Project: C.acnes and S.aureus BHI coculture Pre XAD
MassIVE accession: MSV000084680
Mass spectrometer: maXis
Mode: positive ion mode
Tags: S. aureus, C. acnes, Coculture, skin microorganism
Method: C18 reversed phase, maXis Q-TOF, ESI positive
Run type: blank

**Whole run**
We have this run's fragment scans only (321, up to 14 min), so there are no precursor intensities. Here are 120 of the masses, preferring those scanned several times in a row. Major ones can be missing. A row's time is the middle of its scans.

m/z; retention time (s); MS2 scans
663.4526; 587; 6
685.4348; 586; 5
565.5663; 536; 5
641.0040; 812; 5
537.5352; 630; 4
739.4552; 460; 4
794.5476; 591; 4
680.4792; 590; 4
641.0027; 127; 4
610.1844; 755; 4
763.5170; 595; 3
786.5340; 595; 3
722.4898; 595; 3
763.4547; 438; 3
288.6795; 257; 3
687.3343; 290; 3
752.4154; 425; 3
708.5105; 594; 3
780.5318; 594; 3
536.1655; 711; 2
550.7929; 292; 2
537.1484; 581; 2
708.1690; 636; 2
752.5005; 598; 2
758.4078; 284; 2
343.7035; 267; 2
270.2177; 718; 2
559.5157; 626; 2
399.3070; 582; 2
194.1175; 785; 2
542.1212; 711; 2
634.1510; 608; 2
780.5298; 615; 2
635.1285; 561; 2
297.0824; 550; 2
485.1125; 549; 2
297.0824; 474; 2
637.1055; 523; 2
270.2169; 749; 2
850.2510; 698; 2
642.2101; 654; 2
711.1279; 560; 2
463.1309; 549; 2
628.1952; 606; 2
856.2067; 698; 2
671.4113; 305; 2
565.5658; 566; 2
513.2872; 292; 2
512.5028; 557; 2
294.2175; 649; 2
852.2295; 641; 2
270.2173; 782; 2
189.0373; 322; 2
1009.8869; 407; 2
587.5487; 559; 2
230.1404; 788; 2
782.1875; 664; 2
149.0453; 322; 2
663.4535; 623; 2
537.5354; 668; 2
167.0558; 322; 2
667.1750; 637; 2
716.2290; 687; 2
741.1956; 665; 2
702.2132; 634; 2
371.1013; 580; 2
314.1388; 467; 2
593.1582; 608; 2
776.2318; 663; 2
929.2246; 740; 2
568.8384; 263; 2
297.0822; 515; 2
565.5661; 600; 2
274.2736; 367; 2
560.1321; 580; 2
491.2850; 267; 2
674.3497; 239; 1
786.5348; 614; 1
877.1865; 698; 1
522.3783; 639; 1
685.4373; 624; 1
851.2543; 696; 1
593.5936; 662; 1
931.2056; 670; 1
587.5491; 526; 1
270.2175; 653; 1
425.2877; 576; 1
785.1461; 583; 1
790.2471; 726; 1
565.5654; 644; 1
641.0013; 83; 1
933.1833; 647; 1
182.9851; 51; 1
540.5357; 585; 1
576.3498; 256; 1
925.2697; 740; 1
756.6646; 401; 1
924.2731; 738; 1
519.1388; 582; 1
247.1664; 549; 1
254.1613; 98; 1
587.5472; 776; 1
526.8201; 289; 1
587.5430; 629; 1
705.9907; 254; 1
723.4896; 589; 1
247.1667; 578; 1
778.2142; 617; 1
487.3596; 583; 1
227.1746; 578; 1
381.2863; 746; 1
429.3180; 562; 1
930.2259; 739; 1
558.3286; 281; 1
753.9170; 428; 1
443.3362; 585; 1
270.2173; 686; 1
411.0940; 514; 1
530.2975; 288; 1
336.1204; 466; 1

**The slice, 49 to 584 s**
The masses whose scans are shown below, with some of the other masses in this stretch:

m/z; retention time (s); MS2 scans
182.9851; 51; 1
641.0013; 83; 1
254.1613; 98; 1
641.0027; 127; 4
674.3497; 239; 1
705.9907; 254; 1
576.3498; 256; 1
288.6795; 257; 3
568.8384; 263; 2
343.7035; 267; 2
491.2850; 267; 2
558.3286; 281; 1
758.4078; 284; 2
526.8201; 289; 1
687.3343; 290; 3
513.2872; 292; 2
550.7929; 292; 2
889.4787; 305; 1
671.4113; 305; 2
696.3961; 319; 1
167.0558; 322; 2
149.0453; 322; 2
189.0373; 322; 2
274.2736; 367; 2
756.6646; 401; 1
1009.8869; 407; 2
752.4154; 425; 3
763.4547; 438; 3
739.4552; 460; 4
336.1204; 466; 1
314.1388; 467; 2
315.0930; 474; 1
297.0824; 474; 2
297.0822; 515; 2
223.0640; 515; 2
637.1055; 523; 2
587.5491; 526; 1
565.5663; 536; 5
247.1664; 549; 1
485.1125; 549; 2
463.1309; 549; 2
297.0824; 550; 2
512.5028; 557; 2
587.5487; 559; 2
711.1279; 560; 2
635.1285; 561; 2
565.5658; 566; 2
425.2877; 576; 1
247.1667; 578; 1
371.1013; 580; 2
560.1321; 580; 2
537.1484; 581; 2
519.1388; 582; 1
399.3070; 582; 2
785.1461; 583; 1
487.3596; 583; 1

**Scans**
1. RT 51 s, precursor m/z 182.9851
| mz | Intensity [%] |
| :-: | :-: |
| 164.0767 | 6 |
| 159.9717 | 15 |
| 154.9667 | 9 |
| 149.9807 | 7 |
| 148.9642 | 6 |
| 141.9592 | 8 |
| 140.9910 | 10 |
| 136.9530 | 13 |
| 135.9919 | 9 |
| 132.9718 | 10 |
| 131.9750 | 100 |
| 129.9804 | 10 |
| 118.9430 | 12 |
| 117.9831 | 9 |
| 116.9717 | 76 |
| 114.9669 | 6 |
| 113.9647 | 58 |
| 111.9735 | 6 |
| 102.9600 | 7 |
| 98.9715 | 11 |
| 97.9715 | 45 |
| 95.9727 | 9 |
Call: Reads as inorganic or metal-containing ion. Estimated probability 0.80.

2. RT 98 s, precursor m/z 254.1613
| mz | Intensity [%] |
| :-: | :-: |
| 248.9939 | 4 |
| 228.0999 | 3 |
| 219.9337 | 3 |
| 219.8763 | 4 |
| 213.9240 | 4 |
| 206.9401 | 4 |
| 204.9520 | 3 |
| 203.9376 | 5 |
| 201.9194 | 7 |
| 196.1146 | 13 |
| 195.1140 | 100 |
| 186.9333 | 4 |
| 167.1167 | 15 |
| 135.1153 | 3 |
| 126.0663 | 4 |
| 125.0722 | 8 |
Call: Ion formula C11H20N5O2+; adduct and structure open. A better scan would help confirm this.

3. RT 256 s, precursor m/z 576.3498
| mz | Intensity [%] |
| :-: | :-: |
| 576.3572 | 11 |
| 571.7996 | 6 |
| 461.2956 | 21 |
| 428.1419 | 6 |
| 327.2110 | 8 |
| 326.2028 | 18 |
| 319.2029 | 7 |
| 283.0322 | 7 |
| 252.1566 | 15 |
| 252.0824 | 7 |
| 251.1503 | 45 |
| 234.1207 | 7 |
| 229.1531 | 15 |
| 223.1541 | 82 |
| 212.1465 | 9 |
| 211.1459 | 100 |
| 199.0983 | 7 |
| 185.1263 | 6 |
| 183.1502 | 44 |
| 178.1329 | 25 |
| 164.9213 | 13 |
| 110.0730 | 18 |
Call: Ion C28H46N7O6+, likely [M+H]+ of C28H45N7O6; structure open. Estimated probability 0.97.
Peaks: 199.0983 C11H11N4+; 223.1541 C10H23O5+; 251.1503 C12H19N4O2+; 319.2029 C18H27N2O3+; 326.2028 C11H28N5O6+; 461.2956 C19H39N7O6+•; 576.3572 C28H46N7O6+ precursor

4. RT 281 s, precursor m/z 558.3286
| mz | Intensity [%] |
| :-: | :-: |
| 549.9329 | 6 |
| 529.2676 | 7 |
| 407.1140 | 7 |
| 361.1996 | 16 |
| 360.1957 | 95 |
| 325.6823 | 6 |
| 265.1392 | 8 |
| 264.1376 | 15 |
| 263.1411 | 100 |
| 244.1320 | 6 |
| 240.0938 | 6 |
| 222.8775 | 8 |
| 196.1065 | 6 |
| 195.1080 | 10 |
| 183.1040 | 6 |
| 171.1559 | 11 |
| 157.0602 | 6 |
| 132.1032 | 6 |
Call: Tentatively CC(C)C(N)C(=O)NC(C(=O)N1CCCC1C(=O)N1CCCC1C(=O)NC(Cc1ccccc1)C(=O)O)C(C)C or a related isomer (C29H43N5O6, [M+H]+).

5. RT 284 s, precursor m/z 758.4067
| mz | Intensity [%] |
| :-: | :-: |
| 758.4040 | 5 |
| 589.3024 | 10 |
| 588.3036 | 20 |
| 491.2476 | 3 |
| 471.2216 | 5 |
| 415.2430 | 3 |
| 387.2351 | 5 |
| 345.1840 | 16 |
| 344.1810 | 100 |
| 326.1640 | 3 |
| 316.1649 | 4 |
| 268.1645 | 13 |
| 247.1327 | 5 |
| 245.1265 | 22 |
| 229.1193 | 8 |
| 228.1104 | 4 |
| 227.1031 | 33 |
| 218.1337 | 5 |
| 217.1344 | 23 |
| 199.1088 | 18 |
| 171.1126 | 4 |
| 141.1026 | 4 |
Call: Ion C37H56N7O10+, likely [M+H]+ of C37H55N7O10; structure open. Estimated probability 0.86. Likely class: Carboxylic acids and derivatives.
Candidates for C37H55N7O10 [M+H]+, with the chance of each: 22% CC(NC(=O)C(N)C(C)C)C(=O)N1CCCC1C(=O)NC(Cc1ccccc1)C(=O)N1CCCC1C(=O)NC(CCC(=O)O)C(=O)NC(C(=O)O)C(C)C (in silico); 78% none of these
Peaks: 171.1126 C8H15N2O2+; 217.1344 C13H17N2O+; 316.1649 C17H22N3O3+; 344.1810 C15H26N3O6+; 589.3024 C32H45O10+ (loss of C5H11N7); 758.4040 C37H56N7O10+ precursor

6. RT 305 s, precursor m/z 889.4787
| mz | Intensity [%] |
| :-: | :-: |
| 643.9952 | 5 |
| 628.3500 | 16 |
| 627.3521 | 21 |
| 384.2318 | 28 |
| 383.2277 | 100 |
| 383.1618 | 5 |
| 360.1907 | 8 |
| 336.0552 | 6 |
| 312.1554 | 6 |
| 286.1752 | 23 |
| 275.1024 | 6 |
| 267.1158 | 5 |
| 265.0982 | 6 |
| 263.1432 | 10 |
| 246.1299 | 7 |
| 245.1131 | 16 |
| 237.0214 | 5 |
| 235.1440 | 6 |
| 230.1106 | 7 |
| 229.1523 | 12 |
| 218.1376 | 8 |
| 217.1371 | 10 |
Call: Tentatively CCC(C)C(NC(=O)C1CCCN1C(=O)CNC(=O)C1CCCN1C(=O)C(Cc1ccccc1)NC(=O)C1CCCN1C(=O)C(Cc1ccc(O)cc1)NC(=O)C(N)C(C)C)C(=O)O or a related isomer (C46H64N8O10, [M+H]+). Estimated probability 0.50.
Candidates for C46H64N8O10 [M+H]+, with the chance of each: 38% CCC(C)C(NC(=O)C1CCCN1C(=O)CNC(=O)C1CCCN1C(=O)C(Cc1ccccc1)NC(=O)C1CCCN1C(=O)C(Cc1ccc(O)cc1)NC(=O)C(N)C(C)C)C(=O)O; 62% none of these
Peaks: 235.1440 C13H19N2O2+; 245.1131 C10H17N2O5+; 246.1299 C7H16N7O3+; 263.1432 C19H19O+; 265.0982 C16H13N2O2+; 275.1024 C14H15N2O4+; 286.1752 C13H24N3O4+; 360.1907 C19H26N3O4+

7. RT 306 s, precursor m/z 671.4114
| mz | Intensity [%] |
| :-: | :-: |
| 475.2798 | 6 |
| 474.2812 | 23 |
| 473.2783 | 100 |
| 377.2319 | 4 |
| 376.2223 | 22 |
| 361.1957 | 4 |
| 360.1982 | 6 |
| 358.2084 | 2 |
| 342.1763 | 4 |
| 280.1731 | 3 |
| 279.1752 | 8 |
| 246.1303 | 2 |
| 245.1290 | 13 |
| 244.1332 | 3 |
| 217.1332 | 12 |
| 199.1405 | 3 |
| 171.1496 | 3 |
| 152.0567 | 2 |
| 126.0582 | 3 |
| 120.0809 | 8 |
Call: Tentatively CC(C)CC(NC(=O)C(Cc1ccccc1)NC(=O)C1CCCN1C(=O)C1CCCN1C(=O)C(NC(=O)C(N)C(C)C)C(C)C)C(=O)O or a related isomer (C35H54N6O7, [M+H]+). Estimated probability 0.58.
Peaks: 120.0809 C8H10N+; 217.1332 C13H17N2O+; 245.1290 C14H17N2O2+; 279.1752 C20H23O+; 342.1763 C14H24N5O5+; 376.2223 C20H30N3O4+

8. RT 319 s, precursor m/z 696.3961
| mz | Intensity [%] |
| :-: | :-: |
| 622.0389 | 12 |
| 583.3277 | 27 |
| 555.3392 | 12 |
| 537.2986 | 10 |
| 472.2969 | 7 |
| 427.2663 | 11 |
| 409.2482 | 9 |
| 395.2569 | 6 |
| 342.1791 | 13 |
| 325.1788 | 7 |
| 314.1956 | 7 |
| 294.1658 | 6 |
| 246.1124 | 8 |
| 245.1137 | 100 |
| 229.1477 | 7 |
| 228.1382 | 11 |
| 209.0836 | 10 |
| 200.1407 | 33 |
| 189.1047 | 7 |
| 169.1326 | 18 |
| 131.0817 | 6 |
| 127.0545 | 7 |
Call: Small ions: 131.0817 C5H11N2O2+, 127.0545 C10H7+.

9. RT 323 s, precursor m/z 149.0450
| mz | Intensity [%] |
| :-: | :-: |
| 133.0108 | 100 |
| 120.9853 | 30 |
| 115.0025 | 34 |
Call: Best ion formula, uncertain: C5H9O5+. A better scan would help confirm this. Much of the strong signal is not assigned to this ion.

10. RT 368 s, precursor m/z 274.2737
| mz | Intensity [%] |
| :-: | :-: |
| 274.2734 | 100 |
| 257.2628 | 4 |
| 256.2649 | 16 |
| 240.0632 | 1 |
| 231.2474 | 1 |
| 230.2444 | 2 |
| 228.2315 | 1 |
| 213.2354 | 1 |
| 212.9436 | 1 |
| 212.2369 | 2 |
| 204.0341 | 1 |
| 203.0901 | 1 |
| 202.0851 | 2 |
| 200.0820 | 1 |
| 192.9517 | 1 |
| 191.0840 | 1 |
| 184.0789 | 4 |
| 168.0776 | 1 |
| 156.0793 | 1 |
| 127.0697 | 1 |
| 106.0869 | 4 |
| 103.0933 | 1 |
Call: Ion formula C16H36NO2+; adduct and structure open.

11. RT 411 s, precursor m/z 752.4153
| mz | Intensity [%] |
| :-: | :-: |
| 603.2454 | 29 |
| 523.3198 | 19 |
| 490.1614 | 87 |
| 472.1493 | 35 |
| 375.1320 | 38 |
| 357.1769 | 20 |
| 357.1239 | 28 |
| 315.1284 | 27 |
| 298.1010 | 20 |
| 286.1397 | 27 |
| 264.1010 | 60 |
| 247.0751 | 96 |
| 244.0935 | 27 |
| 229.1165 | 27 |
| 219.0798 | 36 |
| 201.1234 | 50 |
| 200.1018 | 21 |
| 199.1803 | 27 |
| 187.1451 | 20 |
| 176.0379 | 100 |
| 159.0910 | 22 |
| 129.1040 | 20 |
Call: Small ions: 159.0910 C10H11N2+. Often a marker: 159.0910 (tryptophan immonium); isomers are possible.

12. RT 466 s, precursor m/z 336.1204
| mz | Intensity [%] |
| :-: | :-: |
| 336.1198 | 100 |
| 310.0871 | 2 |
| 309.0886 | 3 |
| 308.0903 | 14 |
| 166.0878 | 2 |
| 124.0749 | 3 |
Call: Best ion formula, uncertain: C18H19NNaO4+. Estimated probability 0.83.
Peaks: 124.0749 C7H10NO+; 308.0903 C16H15NNaO4+ (loss of C2H4); 336.1198 C18H19NNaO4+ precursor

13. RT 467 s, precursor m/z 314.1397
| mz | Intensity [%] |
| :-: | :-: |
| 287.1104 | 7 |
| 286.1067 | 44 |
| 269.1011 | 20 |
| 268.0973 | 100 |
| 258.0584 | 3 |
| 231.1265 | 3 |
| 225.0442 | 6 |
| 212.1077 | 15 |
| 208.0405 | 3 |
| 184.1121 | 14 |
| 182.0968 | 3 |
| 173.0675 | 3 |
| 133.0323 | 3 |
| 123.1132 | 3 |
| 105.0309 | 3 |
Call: [M+H]+ of C18H19NO4, probably Coumarin 314, CCOC(=O)c1cc2cc3c4c(c2oc1=O)CCCN4CCC3. Estimated probability 0.88.
Candidates for C18H19NO4 [M+H]+, with the chance of each: 88% Coumarin 314, CCOC(=O)c1cc2cc3c4c(c2oc1=O)CCCN4CCC3; 12% none of these
Peaks: 184.1121 C13H14N+ (loss of C5H6O4); 212.1077 C14H14NO+ (loss of C4H6O3); 268.0973 C16H14NO3+ (loss of C2H6O); 286.1067 C16H16NO4+ (loss of C2H4)

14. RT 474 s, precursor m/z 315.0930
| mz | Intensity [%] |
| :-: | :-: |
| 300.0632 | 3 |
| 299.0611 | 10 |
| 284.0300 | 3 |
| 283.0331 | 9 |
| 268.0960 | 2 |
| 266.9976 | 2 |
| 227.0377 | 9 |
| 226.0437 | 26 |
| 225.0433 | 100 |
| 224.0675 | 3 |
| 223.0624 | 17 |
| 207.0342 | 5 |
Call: Reads as siloxane background ion. Estimated probability 0.95.

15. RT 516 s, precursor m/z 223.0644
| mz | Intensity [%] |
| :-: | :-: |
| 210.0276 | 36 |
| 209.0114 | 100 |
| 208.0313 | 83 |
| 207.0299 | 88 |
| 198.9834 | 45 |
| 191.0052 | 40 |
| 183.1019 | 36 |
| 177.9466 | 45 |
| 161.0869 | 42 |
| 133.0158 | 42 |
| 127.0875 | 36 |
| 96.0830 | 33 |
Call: Reads as siloxane background ion. A better scan would help confirm this. Estimated probability 0.93.

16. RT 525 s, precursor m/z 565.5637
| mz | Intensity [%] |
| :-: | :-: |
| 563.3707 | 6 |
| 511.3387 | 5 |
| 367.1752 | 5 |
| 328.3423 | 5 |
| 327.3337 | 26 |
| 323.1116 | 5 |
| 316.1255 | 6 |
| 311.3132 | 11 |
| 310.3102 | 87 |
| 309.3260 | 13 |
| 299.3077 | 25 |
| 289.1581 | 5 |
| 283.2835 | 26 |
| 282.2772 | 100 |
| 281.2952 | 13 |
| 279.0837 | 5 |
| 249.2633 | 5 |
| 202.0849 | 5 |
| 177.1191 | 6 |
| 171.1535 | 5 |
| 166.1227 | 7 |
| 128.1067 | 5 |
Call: Ion formula C36H73N2O2+; adduct and structure open. A better scan would help confirm this.

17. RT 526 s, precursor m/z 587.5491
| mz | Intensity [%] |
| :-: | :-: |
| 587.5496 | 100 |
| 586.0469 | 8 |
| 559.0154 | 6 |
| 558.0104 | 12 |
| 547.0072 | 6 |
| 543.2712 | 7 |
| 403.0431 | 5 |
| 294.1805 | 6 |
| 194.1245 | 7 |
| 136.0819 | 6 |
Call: Ion formula C36H72N2NaO2+; adduct and structure open. This ion alone may not settle the call.

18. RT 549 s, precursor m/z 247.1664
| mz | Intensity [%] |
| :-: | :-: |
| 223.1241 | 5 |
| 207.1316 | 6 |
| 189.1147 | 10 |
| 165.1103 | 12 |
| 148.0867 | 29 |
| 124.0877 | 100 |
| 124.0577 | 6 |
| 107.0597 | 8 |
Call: Best ion formula, uncertain: C12H19N6+. Estimated probability 0.74.
Peaks: 107.0597 C6H7N2+ (loss of C6H12N4); 124.0877 C6H10N3+ (loss of C6H9N3); 148.0867 C8H10N3+ (loss of C4H9N3)

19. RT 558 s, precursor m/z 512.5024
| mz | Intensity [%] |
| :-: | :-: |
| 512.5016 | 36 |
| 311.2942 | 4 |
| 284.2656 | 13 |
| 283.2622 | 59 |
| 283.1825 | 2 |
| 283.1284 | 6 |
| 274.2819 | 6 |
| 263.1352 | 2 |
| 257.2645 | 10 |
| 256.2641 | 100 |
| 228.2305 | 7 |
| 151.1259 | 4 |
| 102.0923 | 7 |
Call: Ion formula C32H66NO3+; adduct and structure open. A better scan would help confirm this. Estimated probability 0.97.
Peaks: 102.0923 C5H12NO+; 256.2641 C16H34NO+; 283.2622 C18H35O2+; 512.5016 C32H66NO3+ precursor

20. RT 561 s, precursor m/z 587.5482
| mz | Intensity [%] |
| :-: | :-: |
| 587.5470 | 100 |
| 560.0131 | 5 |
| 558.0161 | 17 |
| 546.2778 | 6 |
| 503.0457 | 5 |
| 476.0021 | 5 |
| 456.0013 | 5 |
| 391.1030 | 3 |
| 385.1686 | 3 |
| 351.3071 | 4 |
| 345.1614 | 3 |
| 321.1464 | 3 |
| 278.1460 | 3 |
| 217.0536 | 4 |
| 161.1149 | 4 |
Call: Ion formula C36H72N2NaO2+; adduct and structure open. This ion alone may not settle the call.

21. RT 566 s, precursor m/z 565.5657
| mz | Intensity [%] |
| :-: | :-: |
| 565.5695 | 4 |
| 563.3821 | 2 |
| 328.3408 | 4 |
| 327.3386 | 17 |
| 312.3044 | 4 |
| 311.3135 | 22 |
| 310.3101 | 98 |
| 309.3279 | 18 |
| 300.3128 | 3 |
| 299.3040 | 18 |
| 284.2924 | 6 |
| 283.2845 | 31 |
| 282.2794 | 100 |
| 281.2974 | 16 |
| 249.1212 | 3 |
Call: Likely N-[2-(hexadecanoylamino)ethyl]octadecanamide, CCCCCCCCCCCCCCCCCC(=O)NCCNC(=O)CCCCCCCCCCCCCCC or a close isomer (C36H72N2O2, [M+H]+). Estimated probability 0.74. Likely class: Fatty Acyls. A better scan would help confirm this.
Peaks: 282.2794 C18H36NO+; 309.3279 C20H41N2+; 310.3101 C20H40NO+; 327.3386 C20H43N2O+; 565.5695 C36H73N2O2+ precursor

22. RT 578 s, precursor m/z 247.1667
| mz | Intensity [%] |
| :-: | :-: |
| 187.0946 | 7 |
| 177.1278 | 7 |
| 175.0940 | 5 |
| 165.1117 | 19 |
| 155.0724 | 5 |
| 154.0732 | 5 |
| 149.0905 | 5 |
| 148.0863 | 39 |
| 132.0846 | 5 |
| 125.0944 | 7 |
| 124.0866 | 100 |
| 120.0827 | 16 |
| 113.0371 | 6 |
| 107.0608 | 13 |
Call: Best ion formula, uncertain: C12H19N6+. A better scan would help confirm this. Estimated probability 0.89.
Peaks: 107.0608 C6H7N2+ (loss of C6H12N4); 124.0866 C6H10N3+ (loss of C6H9N3); 148.0863 C8H10N3+ (loss of C4H9N3)

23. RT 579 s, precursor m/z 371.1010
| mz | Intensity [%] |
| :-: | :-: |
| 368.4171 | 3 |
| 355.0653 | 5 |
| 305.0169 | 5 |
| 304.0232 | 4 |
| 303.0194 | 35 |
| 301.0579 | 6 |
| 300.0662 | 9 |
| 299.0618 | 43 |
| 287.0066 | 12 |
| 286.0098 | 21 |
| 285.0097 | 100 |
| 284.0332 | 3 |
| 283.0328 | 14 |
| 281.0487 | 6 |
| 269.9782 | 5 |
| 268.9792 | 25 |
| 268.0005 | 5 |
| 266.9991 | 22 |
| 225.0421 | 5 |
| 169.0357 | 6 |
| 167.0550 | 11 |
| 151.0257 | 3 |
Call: Reads as siloxane background ion. Estimated probability 0.95.

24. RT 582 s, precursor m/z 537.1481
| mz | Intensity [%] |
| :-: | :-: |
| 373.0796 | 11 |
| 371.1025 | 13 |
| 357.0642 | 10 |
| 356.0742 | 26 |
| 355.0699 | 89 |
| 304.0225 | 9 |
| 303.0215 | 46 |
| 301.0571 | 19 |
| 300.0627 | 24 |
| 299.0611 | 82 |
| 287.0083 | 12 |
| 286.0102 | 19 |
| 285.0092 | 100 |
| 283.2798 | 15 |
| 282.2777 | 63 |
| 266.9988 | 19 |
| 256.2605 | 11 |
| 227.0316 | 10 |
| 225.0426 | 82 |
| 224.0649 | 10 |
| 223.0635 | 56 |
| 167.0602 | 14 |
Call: Reads as siloxane background ion. Estimated probability 0.95.

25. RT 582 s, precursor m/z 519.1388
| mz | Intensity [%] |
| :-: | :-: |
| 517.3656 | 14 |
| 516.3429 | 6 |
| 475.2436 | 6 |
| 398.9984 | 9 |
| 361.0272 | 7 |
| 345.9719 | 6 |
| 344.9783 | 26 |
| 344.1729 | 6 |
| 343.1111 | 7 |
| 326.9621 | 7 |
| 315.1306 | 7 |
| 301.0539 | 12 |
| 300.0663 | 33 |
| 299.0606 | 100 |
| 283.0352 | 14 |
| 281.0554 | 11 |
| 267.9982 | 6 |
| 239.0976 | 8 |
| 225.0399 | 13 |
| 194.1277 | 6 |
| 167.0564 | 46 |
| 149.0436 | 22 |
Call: Reads as siloxane background ion. Estimated probability 0.95.

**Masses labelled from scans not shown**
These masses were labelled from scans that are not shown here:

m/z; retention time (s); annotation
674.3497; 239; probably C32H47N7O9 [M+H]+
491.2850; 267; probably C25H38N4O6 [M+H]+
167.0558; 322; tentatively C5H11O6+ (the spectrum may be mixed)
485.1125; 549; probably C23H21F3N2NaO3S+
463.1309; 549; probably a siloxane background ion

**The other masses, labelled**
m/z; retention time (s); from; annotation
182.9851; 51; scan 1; probably an inorganic or metal-containing ion
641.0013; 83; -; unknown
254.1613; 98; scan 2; probably C11H20N5O2+
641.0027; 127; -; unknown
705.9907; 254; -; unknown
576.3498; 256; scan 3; probably C28H45N7O6 [M+H]+
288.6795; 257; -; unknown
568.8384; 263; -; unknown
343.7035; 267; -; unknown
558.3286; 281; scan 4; tentatively CC(C)C(N)C(=O)NC(C(=O)N1CCCC1C(=O)N1CCCC1C(=O)NC(Cc1ccccc1)C(=O)O)C(C)C or an isomer, C29H43N5O6 [M+H]+
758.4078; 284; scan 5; probably C37H55N7O10 [M+H]+
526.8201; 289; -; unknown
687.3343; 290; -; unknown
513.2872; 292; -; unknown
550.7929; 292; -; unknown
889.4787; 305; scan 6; tentatively CCC(C)C(NC(=O)C1CCCN1C(=O)CNC(=O)C1CCCN1C(=O)C(Cc1ccccc1)NC(=O)C1CCCN1C(=O)C(Cc1ccc(O)cc1)NC(=O)C(N)C(C)C)C(=O)O or an isomer, C46H64N8O10 [M+H]+
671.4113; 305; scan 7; tentatively CC(C)CC(NC(=O)C(Cc1ccccc1)NC(=O)C1CCCN1C(=O)C1CCCN1C(=O)C(NC(=O)C(N)C(C)C)C(C)C)C(=O)O or an isomer, C35H54N6O7 [M+H]+
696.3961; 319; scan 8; unknown
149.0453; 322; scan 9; tentatively C5H9O5+ (the spectrum may be mixed)
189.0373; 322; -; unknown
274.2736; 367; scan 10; probably C16H36NO2+
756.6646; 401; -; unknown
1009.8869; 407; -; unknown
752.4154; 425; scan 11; unknown
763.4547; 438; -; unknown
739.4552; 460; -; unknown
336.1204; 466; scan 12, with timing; probably [M+Na]+ of the molecule that gives 314.1388 (likely Coumarin 314), usually a lab contaminant
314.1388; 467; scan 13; likely Coumarin 314, C18H19NO4 [M+H]+, usually a lab contaminant
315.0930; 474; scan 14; probably a siloxane background ion
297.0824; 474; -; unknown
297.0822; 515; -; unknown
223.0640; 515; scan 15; probably a siloxane background ion
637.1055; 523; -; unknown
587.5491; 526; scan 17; probably C36H72N2NaO2+
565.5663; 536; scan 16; probably C36H73N2O2+
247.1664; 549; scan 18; tentatively C12H19N6+
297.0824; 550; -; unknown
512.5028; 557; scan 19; probably C32H66NO3+
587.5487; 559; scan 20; probably C36H72N2NaO2+
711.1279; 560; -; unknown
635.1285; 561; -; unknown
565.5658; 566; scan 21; likely N-[2-(hexadecanoylamino)ethyl]octadecanamide or an isomer, C36H72N2O2 [M+H]+, usually a lab contaminant
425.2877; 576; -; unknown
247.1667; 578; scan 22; tentatively C12H19N6+
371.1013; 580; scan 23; probably a siloxane background ion
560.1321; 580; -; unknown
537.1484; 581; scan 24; probably a siloxane background ion
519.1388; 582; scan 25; probably a siloxane background ion
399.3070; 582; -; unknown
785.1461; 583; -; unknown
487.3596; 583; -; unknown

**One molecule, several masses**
- At 467 s, 2 masses probably come from one molecule, likely Coumarin 314 (C18H19NO4), usually a lab contaminant: 314.1388 [M+H]+ and 336.1204 [M+Na]+.